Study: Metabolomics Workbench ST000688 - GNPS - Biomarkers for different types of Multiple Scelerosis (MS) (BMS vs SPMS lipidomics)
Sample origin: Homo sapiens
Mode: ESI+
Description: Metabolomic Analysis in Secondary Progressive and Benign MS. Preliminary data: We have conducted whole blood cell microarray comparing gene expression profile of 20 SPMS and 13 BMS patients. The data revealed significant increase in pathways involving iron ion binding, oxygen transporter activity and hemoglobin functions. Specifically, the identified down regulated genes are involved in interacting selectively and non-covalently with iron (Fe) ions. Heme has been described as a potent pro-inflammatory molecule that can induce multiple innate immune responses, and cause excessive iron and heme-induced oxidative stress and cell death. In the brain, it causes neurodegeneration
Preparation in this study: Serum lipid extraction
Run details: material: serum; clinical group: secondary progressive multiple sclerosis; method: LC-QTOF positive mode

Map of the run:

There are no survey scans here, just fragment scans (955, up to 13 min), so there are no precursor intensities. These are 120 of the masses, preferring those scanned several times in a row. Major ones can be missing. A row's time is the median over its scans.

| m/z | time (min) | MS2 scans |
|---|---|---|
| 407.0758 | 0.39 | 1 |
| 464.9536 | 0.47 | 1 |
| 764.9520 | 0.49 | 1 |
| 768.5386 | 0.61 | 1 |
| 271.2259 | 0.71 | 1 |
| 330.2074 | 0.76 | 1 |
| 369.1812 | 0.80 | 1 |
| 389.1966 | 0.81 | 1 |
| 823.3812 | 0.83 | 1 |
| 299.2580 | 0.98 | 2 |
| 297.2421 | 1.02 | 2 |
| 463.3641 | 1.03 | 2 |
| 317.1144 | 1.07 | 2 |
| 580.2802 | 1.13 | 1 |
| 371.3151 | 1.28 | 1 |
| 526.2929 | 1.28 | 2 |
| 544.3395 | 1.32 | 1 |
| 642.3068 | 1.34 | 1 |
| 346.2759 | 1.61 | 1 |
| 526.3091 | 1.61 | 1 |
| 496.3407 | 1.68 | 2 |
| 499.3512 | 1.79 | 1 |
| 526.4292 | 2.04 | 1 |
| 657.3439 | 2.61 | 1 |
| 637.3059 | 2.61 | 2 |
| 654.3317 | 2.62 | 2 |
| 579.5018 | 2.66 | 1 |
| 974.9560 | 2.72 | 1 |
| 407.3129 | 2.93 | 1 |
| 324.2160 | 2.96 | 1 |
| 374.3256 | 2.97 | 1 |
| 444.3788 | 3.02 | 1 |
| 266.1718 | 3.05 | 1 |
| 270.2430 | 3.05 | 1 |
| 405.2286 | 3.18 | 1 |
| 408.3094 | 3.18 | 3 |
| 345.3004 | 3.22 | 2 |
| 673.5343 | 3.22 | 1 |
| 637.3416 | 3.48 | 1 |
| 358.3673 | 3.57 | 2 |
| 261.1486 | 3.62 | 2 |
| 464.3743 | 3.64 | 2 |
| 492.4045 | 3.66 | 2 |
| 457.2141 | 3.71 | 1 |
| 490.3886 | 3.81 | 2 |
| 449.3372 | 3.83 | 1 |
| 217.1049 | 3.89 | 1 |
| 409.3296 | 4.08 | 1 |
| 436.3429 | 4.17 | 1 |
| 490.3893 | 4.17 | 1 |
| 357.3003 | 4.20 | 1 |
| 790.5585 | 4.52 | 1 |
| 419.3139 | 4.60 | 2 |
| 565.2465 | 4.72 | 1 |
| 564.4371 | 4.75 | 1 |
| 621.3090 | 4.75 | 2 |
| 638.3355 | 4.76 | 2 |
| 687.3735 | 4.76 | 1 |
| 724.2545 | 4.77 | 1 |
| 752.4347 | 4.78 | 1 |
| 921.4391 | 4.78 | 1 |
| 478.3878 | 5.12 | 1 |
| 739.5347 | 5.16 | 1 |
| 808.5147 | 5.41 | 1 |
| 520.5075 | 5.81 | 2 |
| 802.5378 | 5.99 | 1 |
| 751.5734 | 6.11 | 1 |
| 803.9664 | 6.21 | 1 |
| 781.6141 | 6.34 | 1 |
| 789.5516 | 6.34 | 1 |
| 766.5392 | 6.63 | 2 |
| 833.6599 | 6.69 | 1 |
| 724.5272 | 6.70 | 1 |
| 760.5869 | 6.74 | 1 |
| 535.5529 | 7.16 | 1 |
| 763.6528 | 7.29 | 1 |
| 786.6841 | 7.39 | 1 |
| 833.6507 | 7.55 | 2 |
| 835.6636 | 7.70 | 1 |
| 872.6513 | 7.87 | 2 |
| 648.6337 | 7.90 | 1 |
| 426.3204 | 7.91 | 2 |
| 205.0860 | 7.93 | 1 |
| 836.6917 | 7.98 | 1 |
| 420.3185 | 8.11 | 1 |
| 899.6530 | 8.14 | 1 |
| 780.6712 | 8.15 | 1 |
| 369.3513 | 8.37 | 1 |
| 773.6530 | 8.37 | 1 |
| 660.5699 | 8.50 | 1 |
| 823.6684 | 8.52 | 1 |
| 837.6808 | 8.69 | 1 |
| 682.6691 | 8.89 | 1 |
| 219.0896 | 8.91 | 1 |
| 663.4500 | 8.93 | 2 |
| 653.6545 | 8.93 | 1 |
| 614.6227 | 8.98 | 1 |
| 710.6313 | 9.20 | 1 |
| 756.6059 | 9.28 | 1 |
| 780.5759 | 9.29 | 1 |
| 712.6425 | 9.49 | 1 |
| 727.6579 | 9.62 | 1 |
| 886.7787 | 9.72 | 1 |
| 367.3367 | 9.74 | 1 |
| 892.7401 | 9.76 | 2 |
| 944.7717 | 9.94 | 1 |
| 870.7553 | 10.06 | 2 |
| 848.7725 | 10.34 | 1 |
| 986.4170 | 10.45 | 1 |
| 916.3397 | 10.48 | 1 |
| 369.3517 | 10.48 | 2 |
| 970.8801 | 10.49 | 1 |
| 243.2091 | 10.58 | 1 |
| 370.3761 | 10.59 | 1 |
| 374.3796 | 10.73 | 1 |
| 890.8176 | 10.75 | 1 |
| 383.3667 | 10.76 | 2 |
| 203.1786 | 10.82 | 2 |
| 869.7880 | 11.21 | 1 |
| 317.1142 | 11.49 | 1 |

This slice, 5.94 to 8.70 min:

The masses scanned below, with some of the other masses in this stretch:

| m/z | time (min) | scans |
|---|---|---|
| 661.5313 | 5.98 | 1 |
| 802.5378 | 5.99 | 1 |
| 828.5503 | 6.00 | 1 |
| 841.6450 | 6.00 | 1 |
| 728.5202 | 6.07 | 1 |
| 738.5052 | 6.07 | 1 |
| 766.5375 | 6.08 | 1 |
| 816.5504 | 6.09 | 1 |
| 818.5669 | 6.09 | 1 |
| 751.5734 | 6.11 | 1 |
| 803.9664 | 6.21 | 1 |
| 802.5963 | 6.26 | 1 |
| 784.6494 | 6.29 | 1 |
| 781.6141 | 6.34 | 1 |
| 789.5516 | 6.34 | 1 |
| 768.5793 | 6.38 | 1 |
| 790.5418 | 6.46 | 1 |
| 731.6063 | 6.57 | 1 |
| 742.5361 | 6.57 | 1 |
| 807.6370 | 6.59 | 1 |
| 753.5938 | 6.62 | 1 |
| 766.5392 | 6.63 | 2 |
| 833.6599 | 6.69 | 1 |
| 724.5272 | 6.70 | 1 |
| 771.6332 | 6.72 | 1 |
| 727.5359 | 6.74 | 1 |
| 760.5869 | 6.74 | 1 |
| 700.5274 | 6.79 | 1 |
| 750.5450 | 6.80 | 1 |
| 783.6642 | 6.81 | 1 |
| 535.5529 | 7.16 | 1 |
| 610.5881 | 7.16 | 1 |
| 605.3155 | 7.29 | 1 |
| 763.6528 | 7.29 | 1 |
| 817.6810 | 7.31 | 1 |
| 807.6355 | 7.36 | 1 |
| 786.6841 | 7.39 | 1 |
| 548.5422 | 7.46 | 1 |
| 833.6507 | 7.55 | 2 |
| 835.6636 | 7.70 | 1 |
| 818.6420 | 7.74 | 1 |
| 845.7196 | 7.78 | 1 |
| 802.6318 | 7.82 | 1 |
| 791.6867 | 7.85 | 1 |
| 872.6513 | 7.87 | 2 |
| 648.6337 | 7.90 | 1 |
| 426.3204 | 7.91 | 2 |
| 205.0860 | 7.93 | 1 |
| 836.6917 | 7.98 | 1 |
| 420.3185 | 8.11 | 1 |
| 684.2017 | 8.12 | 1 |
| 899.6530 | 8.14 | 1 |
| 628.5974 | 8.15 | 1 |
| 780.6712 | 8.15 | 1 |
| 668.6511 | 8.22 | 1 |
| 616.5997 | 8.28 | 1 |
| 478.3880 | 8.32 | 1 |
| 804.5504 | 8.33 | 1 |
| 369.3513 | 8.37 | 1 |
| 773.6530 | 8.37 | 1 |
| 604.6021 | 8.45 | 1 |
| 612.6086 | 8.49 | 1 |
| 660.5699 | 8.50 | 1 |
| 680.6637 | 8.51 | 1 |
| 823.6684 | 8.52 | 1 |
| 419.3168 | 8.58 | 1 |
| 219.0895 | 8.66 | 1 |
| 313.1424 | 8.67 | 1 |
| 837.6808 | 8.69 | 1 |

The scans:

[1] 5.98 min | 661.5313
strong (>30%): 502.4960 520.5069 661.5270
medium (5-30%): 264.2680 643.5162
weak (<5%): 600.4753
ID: Likely the lipid PE-Cer 34:1;O2 (C36H73N2O6P, [M+H]+).
Assigned peaks:
  264.2680: C18H34N+
  502.4960: C34H64NO+
  520.5069: C34H66NO2+
  600.4753: C34H67NO5P+ loss of C2H7NO
  643.5162: C36H72N2O5P+ loss of H2O
  661.5270: precursor

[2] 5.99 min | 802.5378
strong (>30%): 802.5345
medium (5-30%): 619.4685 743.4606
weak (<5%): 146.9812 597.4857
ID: Likely the lipid PC 36:5 (C44H78NO8P, [M+Na]+).
Assigned peaks:
  146.9812: C2H5NaO4P+
  743.4606: C41H69NaO8P+ loss of C3H9N
  802.5345: precursor

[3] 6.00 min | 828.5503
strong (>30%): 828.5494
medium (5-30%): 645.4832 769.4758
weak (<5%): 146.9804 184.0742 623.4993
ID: C46H80NNaO8P+; most likely C46H80NO8P as [M+Na]+. No structure assigned. Likely class: Glycerophospholipids.
Assigned peaks:
  769.4758: C43H71NaO8P+ loss of C3H9N
  828.5494: precursor

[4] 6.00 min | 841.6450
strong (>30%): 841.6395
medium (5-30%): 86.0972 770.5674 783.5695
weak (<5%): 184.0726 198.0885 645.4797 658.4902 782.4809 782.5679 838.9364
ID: Neutral losses: C3H9N to 782.5679. Small ions: 86.0972 C5H12N+.

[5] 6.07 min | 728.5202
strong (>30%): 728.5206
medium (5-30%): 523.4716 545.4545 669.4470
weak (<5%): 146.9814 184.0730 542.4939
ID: C38H76NNaO8P+; most likely C38H76NO8P as [M+Na]+. No structure assigned. Likely class: Glycerophospholipids.
Assigned peaks:
  146.9814: C2H5NaO4P+
  669.4470: C35H67NaO8P+ loss of C3H9N
  728.5206: precursor

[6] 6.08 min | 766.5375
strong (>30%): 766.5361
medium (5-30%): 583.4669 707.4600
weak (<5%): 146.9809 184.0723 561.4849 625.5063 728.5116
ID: C41H78NNaO8P+; most likely C41H78NO8P as [M+Na]+. No structure assigned. Likely class: Glycerophospholipids.
Assigned peaks:
  146.9809: C2H5NaO4P+
  707.4600: C38H69NaO8P+ loss of C3H9N
  766.5361: precursor

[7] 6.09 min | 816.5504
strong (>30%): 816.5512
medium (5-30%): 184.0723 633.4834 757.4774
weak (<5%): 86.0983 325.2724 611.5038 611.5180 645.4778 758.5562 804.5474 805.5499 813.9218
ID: C45H80NNaO8P+; most likely C45H80NO8P as [M+Na]+. No structure assigned. Likely class: Glycerophospholipids.
Assigned peaks:
  757.4774: C42H71NaO8P+ loss of C3H9N
  816.5512: precursor

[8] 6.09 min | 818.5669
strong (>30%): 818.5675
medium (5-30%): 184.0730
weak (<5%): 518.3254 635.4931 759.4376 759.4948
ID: Tentative composition C45H82NNaO8P+.
Assigned peaks:
  518.3254: C26H49NO7P+
  759.4948: C42H73NaO8P+ loss of C3H9N
  818.5675: precursor

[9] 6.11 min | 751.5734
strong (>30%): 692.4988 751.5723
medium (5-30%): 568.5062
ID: [M+Na]+ of SM 36:2;O2, C41H81N2O6P.
Assigned peaks:
  692.4988: C38H72NNaO6P+ loss of C3H9N
  751.5723: precursor

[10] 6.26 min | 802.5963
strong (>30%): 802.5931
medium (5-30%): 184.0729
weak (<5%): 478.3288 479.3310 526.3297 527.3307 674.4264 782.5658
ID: Likely the lipid PC 36:2;O (C44H84NO9P, [M+H]+). This scan alone may not settle the call.
Assigned peaks:
  184.0729: C5H15NO4P+
  478.3288: C24H49NO6P+
  527.3307: C25H52O9P+
  802.5931: precursor

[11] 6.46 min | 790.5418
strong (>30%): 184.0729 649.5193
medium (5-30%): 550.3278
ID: Tentative composition C45H77NO8P+. Likely class: Glycerophospholipids.
Assigned peaks:
  184.0729: C5H15NO4P+
  550.3278: C30H49NO6P+
  649.5193: C43H69O4+

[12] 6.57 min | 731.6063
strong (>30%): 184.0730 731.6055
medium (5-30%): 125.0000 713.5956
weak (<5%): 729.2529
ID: Fragments are those of a sphingomyelin. Mass fits SM 36:1;O2, C41H83N2O6P, as [M+H]+.
Assigned peaks:
  125.0000: C2H6O4P+
  184.0730: C5H15NO4P+
  713.5956: C41H82N2O5P+ loss of H2O
  731.6055: precursor

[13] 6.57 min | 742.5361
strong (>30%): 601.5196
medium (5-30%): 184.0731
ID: Tentative composition C41H77NO8P+. Likely class: Glycerophospholipids. This scan alone may not settle the call.
Assigned peaks:
  184.0731: C5H15NO4P+
  601.5196: C39H69O4+

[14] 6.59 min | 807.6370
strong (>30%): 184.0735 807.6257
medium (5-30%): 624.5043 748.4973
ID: Tentatively the lipid SM 42:5;O2 (C47H87N2O6P, [M+H]+).
Assigned peaks:
  184.0735: C5H15NO4P+

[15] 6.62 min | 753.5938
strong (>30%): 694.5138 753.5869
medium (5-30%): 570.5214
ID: Appears at about the same time as scan 12, and the two masses fit one molecule, C41H83N2O6P, as [M+H]+ there and [M+Na]+ here. Likely the lipid SM 36:1;O2 (C41H83N2O6P, [M+Na]+).
Assigned peaks:
  694.5138: C38H74NNaO6P+ loss of C3H9N
  753.5869: precursor

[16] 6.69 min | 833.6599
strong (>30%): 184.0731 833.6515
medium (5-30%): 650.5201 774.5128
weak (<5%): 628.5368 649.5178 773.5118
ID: Tentatively the lipid SM 44:6;O2 (C49H89N2O6P, [M+H]+).
Assigned peaks:
  184.0731: C5H15NO4P+
  833.6515: precursor

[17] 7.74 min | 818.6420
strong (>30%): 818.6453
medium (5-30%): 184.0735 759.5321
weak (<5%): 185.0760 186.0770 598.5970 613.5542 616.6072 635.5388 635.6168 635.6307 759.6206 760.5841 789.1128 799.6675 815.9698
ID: Tentative composition C47H90NNaO6P+. This ion alone may not settle the call.

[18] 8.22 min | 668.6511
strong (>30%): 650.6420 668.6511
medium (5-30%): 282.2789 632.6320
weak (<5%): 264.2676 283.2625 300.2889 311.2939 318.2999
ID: Tentatively the lipid Cer 42:0;O3 (C42H85NO4, [M+H]+).
Assigned peaks:
  264.2676: C18H34N+
  282.2789: C18H36NO+
  283.2625: C18H35O2+
  300.2889: C18H38NO2+
  311.2939: C20H39O2+
  318.2999: C18H40NO3+
  632.6320: C42H82NO2+ loss of 2 H2O
  650.6420: C42H84NO3+ loss of H2O
  668.6511: precursor

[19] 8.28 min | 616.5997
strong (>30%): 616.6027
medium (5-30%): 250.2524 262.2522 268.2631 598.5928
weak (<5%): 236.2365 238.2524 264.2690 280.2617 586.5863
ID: Tentatively the lipid Cer 41:2;O2 (C41H79NO3, [M+H-H2O]+).
Assigned peaks:
  236.2365: C16H30N+
  238.2524: C16H32N+
  250.2524: C17H32N+
  262.2522: C18H32N+
  264.2690: C18H34N+
  268.2631: C17H34NO+
  280.2617: C18H34NO+
  598.5928: C41H76NO+ loss of H2O
  616.6027: precursor

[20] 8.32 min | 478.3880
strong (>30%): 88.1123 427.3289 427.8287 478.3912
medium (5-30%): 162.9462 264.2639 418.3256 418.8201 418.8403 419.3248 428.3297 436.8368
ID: Tentative composition C29H52NO4+. This scan alone may not settle the call.

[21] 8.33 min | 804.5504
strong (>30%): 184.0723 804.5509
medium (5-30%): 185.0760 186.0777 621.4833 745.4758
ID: Likely the lipid PC 38:7 (C46H78NO8P, [M+H]+). This scan alone may not settle the call.
Assigned peaks:
  184.0723: C5H15NO4P+
  745.4758: C43H70O8P+ loss of C3H9N
  804.5509: precursor

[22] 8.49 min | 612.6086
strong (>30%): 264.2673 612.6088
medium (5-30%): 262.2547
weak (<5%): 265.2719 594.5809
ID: Tentative formulas, best first: C42H78NO+, score 0.66.

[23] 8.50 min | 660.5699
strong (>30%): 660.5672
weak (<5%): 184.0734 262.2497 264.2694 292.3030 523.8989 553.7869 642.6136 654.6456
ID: Tentative composition C40H79KNO3+. This ion alone may not settle the call.

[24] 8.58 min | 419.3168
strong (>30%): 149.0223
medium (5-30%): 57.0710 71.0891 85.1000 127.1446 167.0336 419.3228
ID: Likely Diisononyl phthalate, CC(C)CCCCCCOC(=O)c1ccccc1C(=O)OCCCCCCC(C)C or a close isomer (C26H42O4, [M+H]+). Likely class: Benzene and substituted derivatives.
Assigned peaks:
  149.0223: C8H5O3+
  167.0336: C8H7O4+

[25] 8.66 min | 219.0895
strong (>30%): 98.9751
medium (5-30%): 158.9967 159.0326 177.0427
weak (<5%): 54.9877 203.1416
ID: Reads as metal adduct ion.

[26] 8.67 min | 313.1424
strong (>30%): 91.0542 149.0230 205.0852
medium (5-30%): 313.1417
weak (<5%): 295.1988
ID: Likely Benzyl butyl phthalate, CCCCOC(=O)c1ccccc1C(=O)OCc1ccccc1 or a close isomer (C19H20O4, [M+H]+). Likely class: Benzene and substituted derivatives.
Assigned peaks:
  91.0542: C7H7+
  149.0230: C8H5O3+
  205.0852: C12H13O3+
  313.1417: precursor
Possible structures for C19H20O4 [M+H]+ (probability):
  Benzyl butyl phthalate, CCCCOC(=O)c1ccccc1C(=O)OCc1ccccc1: 0.45
  none of these: 0.55

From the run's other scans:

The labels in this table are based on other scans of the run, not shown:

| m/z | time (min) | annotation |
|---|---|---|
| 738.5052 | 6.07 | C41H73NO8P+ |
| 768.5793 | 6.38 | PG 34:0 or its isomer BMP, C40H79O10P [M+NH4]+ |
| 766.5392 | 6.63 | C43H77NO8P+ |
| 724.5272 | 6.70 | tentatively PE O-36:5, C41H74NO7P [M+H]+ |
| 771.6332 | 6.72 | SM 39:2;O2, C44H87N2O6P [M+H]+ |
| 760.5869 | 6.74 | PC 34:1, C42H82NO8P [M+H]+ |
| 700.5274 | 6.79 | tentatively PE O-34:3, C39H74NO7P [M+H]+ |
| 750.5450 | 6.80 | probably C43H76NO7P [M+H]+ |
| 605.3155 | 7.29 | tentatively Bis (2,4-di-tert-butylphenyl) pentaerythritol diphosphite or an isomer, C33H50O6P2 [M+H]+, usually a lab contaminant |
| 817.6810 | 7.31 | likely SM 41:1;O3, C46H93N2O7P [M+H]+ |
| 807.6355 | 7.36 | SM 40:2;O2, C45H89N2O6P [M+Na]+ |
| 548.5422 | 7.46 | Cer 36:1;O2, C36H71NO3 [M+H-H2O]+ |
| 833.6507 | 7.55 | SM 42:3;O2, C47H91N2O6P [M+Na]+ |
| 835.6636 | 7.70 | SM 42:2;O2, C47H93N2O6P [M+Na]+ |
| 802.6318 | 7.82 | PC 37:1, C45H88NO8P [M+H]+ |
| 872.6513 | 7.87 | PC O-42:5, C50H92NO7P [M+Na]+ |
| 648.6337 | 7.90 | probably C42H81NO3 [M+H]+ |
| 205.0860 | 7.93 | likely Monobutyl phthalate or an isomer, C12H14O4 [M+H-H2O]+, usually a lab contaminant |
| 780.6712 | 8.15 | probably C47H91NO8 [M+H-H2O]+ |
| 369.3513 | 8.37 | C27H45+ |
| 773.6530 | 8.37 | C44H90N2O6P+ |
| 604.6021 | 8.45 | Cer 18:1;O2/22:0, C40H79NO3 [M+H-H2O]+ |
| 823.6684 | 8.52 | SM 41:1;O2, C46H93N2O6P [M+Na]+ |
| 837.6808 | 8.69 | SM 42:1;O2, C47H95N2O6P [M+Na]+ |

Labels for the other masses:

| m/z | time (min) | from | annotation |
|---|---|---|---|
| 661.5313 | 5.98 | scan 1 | likely PE-Cer 34:1;O2, C36H73N2O6P [M+H]+ |
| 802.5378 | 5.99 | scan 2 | likely PC 36:5, C44H78NO8P [M+Na]+ |
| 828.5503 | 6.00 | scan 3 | probably C46H80NO8P [M+Na]+ |
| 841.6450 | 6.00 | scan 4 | unknown |
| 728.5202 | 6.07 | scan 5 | probably C38H76NO8P [M+Na]+ |
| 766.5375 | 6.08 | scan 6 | probably C41H78NO8P [M+Na]+ |
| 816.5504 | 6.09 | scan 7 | probably C45H80NO8P [M+Na]+ |
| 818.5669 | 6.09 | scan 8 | tentatively C45H82NNaO8P+ |
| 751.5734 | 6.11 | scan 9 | SM 36:2;O2, C41H81N2O6P [M+Na]+ |
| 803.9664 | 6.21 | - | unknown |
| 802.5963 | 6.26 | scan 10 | likely PC 36:2;O, C44H84NO9P [M+H]+ |
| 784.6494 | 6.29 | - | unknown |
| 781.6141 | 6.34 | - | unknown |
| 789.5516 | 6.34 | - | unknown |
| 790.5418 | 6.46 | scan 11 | tentatively C45H77NO8P+ |
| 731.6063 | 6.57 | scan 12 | SM 36:1;O2, C41H83N2O6P [M+H]+ |
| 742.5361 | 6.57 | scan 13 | tentatively C41H77NO8P+ |
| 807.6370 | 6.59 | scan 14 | tentatively SM 42:5;O2, C47H87N2O6P [M+H]+ |
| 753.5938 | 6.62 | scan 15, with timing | probably [M+Na]+ of the molecule that gives 731.6063 (SM 36:1;O2) |
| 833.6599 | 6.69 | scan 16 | tentatively SM 44:6;O2, C49H89N2O6P [M+H]+ |
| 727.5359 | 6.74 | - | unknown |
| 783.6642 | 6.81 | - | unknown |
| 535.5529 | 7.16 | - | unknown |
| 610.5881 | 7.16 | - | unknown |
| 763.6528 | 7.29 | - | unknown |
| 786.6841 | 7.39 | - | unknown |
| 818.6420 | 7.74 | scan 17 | tentatively C47H90NNaO6P+ |
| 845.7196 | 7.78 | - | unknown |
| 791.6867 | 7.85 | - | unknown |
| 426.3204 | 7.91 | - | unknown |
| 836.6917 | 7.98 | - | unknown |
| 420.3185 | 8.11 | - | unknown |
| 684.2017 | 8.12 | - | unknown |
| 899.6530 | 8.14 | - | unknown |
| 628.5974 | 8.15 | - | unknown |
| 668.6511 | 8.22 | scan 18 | tentatively Cer 42:0;O3, C42H85NO4 [M+H]+ |
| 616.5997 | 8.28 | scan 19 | tentatively Cer 41:2;O2, C41H79NO3 [M+H-H2O]+ |
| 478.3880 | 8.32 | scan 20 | tentatively C29H52NO4+ |
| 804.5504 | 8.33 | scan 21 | likely PC 38:7, C46H78NO8P [M+H]+ |
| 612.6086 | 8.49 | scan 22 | unknown |
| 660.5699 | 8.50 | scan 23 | tentatively C40H79KNO3+ |
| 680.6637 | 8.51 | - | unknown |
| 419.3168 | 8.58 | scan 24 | likely Diisononyl phthalate or an isomer, C26H42O4 [M+H]+, usually a lab contaminant |
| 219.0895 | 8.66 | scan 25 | probably a metal adduct ion |
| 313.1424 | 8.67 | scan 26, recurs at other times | likely Benzyl butyl phthalate or an isomer, C19H20O4 [M+H]+, usually a lab contaminant (perhaps background, or a peak's tail) |

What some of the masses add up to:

- At 6.57 min, 2 masses probably come from one molecule, SM 36:1;O2 (C41H83N2O6P): 731.6063 [M+H]+ and 753.5938 [M+Na]+.